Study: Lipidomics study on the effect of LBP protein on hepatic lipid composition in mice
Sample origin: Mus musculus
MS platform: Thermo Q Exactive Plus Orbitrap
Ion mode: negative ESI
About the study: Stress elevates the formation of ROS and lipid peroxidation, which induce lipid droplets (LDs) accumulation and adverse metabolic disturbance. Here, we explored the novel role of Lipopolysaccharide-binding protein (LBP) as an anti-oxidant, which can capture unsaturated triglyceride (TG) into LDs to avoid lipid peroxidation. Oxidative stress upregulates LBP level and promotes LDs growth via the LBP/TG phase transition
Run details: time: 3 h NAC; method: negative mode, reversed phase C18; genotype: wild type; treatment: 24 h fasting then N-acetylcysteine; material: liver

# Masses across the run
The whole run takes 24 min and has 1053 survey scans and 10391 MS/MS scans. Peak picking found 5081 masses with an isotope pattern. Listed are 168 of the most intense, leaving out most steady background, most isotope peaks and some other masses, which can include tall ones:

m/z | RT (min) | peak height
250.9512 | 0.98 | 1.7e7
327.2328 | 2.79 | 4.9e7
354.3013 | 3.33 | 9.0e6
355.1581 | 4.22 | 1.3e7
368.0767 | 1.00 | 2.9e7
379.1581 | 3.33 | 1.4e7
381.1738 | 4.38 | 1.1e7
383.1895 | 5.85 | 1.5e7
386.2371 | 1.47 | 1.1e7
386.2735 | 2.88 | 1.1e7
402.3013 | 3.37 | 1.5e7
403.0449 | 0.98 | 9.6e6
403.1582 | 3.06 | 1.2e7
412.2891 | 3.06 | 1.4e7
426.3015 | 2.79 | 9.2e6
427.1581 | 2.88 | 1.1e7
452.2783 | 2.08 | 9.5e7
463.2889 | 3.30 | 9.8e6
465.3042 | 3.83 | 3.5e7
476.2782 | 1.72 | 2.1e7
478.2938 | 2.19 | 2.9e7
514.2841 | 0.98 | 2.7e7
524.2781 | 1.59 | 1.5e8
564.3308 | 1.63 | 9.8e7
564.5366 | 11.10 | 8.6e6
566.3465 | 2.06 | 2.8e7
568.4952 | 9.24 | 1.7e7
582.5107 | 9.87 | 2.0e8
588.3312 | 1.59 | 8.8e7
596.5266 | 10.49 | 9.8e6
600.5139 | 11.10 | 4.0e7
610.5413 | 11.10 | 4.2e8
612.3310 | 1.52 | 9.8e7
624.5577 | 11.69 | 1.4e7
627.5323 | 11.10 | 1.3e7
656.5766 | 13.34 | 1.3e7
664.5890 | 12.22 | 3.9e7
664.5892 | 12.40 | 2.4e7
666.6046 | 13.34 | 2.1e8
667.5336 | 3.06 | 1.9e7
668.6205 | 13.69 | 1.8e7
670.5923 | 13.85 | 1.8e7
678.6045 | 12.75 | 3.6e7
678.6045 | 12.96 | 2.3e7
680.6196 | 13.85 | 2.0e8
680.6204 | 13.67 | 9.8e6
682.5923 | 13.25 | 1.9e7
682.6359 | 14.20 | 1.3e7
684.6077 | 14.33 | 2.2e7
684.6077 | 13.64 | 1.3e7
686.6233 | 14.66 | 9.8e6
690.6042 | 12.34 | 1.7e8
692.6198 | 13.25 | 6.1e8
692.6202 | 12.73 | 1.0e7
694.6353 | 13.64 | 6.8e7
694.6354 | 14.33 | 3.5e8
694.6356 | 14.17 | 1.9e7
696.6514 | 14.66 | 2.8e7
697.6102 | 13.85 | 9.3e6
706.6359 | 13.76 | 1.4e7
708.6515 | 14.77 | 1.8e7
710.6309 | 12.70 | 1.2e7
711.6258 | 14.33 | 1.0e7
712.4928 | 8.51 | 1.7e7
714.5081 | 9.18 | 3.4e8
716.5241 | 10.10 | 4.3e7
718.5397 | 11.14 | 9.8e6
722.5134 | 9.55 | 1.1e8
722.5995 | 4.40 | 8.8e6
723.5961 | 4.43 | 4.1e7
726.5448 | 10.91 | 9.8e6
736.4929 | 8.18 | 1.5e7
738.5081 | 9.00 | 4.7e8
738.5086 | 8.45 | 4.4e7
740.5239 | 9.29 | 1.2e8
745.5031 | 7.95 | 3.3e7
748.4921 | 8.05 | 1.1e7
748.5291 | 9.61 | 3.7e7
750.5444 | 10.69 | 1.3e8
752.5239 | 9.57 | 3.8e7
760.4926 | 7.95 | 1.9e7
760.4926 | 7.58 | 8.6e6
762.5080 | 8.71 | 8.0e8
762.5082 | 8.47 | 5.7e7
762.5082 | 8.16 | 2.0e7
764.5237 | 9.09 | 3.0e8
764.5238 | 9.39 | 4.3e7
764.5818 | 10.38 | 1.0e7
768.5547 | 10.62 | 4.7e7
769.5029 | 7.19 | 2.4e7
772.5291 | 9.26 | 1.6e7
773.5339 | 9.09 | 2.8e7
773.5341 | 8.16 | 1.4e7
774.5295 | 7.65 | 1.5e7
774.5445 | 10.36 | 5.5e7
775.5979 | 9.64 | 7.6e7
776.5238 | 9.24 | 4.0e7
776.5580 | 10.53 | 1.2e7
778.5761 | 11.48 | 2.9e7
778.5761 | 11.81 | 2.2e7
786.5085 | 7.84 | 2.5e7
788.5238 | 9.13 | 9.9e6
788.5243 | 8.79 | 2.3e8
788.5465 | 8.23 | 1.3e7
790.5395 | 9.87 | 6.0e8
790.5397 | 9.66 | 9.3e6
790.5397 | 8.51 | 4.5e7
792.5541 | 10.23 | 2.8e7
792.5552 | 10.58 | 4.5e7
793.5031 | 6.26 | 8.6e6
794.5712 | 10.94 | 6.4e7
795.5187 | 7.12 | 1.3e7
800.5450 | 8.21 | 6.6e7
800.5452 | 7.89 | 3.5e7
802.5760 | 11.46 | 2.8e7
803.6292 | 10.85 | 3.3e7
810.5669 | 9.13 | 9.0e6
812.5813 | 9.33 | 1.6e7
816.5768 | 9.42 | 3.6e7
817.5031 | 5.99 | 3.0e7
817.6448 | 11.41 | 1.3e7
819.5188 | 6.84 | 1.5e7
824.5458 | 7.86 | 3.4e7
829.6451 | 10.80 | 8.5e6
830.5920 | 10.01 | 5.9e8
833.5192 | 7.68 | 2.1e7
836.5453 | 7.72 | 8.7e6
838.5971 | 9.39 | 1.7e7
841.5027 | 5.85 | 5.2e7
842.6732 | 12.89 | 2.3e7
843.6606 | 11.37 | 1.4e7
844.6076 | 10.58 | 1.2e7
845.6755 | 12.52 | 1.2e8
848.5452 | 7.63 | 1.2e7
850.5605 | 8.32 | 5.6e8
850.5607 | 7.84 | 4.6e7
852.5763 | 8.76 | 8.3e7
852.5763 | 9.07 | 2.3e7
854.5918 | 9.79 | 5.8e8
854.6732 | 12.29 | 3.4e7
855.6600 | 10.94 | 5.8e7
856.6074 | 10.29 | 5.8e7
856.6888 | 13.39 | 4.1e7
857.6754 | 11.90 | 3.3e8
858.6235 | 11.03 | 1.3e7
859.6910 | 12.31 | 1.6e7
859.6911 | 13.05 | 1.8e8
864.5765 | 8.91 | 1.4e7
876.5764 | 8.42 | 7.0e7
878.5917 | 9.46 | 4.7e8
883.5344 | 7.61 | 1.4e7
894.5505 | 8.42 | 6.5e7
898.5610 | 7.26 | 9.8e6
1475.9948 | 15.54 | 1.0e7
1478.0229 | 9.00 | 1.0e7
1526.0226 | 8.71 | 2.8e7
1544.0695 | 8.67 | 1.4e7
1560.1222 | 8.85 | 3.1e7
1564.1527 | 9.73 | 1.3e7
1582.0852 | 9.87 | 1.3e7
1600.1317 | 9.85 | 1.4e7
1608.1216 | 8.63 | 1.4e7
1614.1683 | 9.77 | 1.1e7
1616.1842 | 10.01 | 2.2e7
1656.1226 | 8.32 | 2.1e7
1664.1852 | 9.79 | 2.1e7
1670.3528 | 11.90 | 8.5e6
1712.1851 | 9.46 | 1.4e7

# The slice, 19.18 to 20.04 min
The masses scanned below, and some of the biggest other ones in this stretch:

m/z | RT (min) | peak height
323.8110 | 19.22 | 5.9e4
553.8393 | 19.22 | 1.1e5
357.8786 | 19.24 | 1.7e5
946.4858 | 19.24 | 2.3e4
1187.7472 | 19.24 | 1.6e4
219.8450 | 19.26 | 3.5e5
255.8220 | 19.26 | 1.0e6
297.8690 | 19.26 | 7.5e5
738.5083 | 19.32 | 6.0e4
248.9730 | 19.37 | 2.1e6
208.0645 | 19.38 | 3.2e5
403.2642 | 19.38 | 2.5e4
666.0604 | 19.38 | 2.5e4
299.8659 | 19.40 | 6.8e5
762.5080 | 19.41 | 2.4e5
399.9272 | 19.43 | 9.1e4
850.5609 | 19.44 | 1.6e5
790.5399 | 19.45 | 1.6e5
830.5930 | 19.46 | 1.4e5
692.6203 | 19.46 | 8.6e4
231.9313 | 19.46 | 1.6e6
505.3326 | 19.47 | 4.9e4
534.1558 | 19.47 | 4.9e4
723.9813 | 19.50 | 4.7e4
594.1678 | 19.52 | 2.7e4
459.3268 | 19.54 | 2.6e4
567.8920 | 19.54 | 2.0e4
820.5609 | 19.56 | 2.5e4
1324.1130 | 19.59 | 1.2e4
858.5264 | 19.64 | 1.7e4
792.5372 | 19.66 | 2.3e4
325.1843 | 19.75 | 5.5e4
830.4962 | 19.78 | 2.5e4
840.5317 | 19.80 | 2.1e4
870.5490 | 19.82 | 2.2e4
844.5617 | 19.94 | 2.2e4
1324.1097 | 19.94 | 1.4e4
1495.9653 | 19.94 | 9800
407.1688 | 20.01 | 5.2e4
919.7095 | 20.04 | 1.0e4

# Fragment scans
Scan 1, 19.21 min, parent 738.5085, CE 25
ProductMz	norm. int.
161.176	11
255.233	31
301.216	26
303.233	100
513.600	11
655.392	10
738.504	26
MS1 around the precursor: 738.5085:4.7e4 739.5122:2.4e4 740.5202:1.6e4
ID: Likely formula C41H74NO8P ([M-H]-, ion C41H73NO8P-). Likely class: Glycerophospholipids.
Peak formulas, by exact mass:
  255.233: C16H31O2-
  303.233: C20H31O2-
  738.504: C41H73NO8P- precursor

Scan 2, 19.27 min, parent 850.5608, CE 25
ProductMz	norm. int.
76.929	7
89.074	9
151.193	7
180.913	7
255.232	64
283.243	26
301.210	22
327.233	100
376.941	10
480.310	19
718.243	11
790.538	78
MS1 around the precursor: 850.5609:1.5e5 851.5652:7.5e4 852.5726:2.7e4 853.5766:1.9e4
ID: PC 16:0_22:6, C46H80NO8P, [M+HCOO]-; phosphatidylcholine by its class-specific fragments.
Peak formulas, by exact mass:
  255.232: C16H31O2-
  283.243: C21H31-
  327.233: C22H31O2-
  790.538: C45H77NO8P- (C2H4O2 lost)

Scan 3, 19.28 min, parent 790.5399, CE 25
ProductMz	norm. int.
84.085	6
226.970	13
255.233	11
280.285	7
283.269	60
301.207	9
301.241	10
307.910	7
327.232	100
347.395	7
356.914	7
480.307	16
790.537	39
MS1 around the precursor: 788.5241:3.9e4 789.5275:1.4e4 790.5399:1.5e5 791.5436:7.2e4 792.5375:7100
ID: Likely formula C45H78NO8P ([M-H]-, ion C45H77NO8P-).
Peak formulas, by exact mass:
  255.233: C16H31O2-
  327.232: C22H31O2-
  790.537: C45H77NO8P- precursor

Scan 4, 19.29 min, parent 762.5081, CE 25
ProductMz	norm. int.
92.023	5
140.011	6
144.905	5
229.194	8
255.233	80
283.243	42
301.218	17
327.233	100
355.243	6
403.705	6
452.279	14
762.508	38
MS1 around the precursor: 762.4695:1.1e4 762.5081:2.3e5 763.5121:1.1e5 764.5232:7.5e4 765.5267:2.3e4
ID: The fragments point to phosphatidylethanolamine: PE 16:0_22:6, C43H74NO8P, [M-H]-. Double-bond positions are not determined.
Peak formulas, by exact mass:
  140.011: C2H7NO4P-
  255.233: C16H31O2-
  283.243: C21H31-
  327.233: C22H31O2-
  355.243: C27H31-
  762.508: C43H73NO8P- precursor

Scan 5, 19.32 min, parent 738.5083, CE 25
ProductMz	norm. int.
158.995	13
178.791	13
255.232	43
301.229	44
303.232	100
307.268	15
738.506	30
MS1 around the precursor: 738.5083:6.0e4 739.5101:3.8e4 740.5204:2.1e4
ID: Likely formula C41H74NO8P ([M-H]-, ion C41H73NO8P-).
Peak formulas, by exact mass:
  255.232: C16H31O2-
  303.232: C20H31O2-
  738.506: C41H73NO8P- precursor

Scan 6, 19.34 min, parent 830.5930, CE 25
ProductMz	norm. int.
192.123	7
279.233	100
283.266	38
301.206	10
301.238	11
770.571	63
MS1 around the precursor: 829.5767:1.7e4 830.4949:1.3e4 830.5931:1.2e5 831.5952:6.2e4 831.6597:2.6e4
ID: PC 18:0_18:2, C44H84NO8P, [M+HCOO]-; phosphatidylcholine by its class-specific fragments. Double-bond positions are not determined.
Peak formulas, by exact mass:
  279.233: C18H31O2-
  301.238: C17H33O4-
  770.571: C43H81NO8P- (C2H4O2 lost)

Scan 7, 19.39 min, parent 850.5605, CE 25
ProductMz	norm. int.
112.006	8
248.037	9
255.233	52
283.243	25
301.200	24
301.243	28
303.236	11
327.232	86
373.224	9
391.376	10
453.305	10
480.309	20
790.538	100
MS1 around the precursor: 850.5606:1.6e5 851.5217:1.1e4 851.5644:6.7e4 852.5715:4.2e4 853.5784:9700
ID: [M+HCOO]- of PC 16:0_22:6, C46H80NO8P (rule-based lipid annotation). Chain lengths come from the fragments; sn-positions and double-bond positions are open.
Peak formulas, by exact mass:
  255.233: C16H31O2-
  283.243: C21H31-
  327.232: C22H31O2-
  373.224: C19H33O7-
  480.309: C23H47NO7P-
  790.538: C45H77NO8P- (C2H4O2 lost)

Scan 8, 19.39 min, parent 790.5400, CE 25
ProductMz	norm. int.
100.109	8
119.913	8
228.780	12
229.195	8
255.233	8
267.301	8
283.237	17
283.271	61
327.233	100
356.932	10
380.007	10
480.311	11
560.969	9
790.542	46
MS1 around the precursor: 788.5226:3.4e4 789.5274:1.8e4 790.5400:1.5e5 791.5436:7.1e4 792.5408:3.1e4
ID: Likely formula C45H78NO8P ([M-H]-, ion C45H77NO8P-). Likely class: Glycerophospholipids.
Peak formulas, by exact mass:
  229.195: C17H25-
  255.233: C16H31O2-
  327.233: C22H31O2-
  480.311: C30H42NO4-
  790.542: C45H77NO8P- precursor

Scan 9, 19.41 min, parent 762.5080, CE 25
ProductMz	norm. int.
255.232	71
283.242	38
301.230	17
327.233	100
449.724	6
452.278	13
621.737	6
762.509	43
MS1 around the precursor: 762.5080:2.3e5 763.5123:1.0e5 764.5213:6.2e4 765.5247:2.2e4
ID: Likely formula C43H74NO8P ([M-H]-, ion C43H73NO8P-). Likely class: Glycerophospholipids.
Peak formulas, by exact mass:
  255.232: C16H31O2-
  283.242: C21H31-
  327.233: C22H31O2-
  452.278: C21H43NO7P-
  762.509: C43H73NO8P- precursor

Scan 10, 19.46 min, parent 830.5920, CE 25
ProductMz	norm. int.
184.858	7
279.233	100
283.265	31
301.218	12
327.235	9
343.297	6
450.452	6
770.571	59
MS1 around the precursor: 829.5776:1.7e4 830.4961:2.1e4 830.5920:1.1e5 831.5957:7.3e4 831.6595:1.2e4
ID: The fragments point to phosphatidylcholine: PC 18:0_18:2, C44H84NO8P, [M+HCOO]-. Chain lengths come from the fragments; sn-positions and double-bond positions are open.
Peak formulas, by exact mass:
  279.233: C18H31O2-
  770.571: C43H81NO8P- (C2H4O2 lost)

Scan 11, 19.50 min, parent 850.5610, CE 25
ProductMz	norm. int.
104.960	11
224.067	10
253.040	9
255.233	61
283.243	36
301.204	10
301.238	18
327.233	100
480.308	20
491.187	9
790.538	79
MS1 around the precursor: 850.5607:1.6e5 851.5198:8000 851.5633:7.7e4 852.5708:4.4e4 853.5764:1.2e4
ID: Lipid: PC 16:0_22:6 (C46H80NO8P, [M+HCOO]-).
Peak formulas, by exact mass:
  255.233: C16H31O2-
  283.243: C21H31-
  301.204: C19H27NO2-•
  301.238: C17H33O4-
  327.233: C22H31O2-
  480.308: C23H47NO7P-
  790.538: C45H77NO8P- (C2H4O2 lost)

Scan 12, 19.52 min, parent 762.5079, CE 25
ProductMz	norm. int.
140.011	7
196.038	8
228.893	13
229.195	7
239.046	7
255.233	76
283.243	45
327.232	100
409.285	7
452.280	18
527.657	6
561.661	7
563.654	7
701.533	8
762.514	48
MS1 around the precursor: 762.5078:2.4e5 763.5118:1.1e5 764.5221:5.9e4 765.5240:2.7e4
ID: [M-H]- of PE 16:0_22:6, C43H74NO8P (rule-based lipid annotation). Double-bond positions are not determined.
Peak formulas, by exact mass:
  140.011: C2H7NO4P-
  196.038: C5H11NO5P-
  229.195: C17H25-
  255.233: C16H31O2-
  283.243: C21H31-
  327.232: C22H31O2-
  452.280: C28H38NO4-
  762.514: C43H73NO8P- precursor

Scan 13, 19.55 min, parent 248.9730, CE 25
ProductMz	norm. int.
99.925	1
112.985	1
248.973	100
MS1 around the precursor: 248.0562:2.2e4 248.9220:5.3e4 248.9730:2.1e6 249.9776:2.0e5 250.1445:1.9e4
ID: Likely inorganic or metal-containing ion. A better scan would help confirm this.

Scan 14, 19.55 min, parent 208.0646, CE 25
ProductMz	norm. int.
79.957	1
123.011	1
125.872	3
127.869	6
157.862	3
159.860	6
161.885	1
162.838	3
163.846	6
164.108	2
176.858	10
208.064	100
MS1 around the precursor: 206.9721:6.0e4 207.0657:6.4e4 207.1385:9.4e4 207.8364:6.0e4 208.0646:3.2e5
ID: Likely inorganic or metal-containing ion.

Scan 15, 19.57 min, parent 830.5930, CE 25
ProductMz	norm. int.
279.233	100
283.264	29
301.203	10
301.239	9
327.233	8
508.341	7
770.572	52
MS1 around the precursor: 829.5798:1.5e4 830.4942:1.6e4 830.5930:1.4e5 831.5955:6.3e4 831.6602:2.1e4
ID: Fragments are those of a phosphatidylcholine. Mass fits PC 18:0_18:2, C44H84NO8P, as [M+HCOO]-.
Peak formulas, by exact mass:
  279.233: C18H31O2-
  283.264: C18H35O2-
  301.239: C17H33O4-
  327.233: C22H31O2-
  508.341: C25H51NO7P-

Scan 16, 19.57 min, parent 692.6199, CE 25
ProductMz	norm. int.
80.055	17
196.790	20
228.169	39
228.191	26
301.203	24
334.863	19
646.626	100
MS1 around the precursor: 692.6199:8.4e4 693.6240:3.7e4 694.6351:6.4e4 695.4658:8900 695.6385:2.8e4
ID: Best ion formula, uncertain: C43H82NO5-.

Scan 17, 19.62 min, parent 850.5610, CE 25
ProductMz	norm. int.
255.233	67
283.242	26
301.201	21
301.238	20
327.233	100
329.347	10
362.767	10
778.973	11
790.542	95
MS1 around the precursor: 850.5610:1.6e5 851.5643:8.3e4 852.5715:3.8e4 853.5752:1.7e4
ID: Lipid: PC 16:0_22:6 (C46H80NO8P, [M+HCOO]-). Chain lengths come from the fragments; sn-positions and double-bond positions are open.
Peak formulas, by exact mass:
  255.233: C16H31O2-
  283.242: C21H31-
  301.201: C16H29O5-
  301.238: C17H33O4-
  327.233: C22H31O2-

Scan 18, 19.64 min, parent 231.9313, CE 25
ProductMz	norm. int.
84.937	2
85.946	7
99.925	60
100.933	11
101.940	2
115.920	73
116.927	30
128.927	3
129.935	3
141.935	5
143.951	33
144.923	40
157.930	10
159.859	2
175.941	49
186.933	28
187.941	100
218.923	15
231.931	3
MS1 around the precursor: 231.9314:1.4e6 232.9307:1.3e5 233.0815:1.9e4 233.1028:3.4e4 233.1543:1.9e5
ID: Likely inorganic or metal-containing ion.

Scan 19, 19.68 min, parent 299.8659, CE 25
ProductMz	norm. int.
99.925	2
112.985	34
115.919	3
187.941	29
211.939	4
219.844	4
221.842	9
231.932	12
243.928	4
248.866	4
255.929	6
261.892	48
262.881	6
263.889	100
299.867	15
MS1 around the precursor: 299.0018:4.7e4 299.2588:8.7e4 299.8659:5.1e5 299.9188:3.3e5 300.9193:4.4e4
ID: Likely inorganic or metal-containing ion.

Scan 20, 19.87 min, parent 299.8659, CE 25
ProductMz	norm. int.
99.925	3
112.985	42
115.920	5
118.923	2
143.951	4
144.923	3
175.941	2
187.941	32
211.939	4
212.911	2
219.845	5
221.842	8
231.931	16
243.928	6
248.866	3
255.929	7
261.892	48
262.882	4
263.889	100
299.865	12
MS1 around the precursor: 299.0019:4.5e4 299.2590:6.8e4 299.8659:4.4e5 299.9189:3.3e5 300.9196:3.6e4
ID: Likely inorganic or metal-containing ion.

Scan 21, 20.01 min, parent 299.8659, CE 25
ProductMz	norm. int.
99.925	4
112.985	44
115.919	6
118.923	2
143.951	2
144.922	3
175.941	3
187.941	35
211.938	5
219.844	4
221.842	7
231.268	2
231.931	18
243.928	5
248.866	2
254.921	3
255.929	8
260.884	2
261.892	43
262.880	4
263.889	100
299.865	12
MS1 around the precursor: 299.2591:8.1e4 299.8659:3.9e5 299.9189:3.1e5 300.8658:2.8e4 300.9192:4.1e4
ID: Likely inorganic or metal-containing ion.

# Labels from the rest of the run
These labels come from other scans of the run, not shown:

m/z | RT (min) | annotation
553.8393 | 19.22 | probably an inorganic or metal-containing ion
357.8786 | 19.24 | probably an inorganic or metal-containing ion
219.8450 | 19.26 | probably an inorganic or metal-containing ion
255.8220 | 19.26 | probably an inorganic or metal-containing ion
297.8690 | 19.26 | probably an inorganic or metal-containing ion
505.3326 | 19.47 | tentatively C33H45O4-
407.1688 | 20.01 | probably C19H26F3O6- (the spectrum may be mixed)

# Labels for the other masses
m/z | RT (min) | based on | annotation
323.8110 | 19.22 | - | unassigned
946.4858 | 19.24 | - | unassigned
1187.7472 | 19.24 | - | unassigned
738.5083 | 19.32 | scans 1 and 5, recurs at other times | probably C41H74NO8P [M-H]- (perhaps background, or a peak's tail)
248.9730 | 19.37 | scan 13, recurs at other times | probably an inorganic or metal-containing ion (perhaps background, or a peak's tail)
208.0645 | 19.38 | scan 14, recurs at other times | probably an inorganic or metal-containing ion (perhaps background, or a peak's tail)
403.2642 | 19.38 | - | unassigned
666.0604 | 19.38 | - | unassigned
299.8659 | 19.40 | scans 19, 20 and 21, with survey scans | probably an isotope peak of 297.8690
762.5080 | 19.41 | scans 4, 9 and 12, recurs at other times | PE 16:0_22:6, C43H74NO8P [M-H]- (perhaps background, or a peak's tail)
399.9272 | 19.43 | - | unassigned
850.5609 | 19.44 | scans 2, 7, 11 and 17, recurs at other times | PC 16:0_22:6, C46H80NO8P [M+HCOO]- (perhaps background, or a peak's tail)
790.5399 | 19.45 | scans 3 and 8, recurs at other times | probably C45H78NO8P [M-H]- (perhaps background, or a peak's tail)
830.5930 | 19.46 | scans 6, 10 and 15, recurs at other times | PC 18:0_18:2, C44H84NO8P [M+HCOO]- (perhaps background, or a peak's tail)
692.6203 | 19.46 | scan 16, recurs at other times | tentatively C43H82NO5- (perhaps background, or a peak's tail)
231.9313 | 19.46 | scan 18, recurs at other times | probably an inorganic or metal-containing ion (perhaps background, or a peak's tail)
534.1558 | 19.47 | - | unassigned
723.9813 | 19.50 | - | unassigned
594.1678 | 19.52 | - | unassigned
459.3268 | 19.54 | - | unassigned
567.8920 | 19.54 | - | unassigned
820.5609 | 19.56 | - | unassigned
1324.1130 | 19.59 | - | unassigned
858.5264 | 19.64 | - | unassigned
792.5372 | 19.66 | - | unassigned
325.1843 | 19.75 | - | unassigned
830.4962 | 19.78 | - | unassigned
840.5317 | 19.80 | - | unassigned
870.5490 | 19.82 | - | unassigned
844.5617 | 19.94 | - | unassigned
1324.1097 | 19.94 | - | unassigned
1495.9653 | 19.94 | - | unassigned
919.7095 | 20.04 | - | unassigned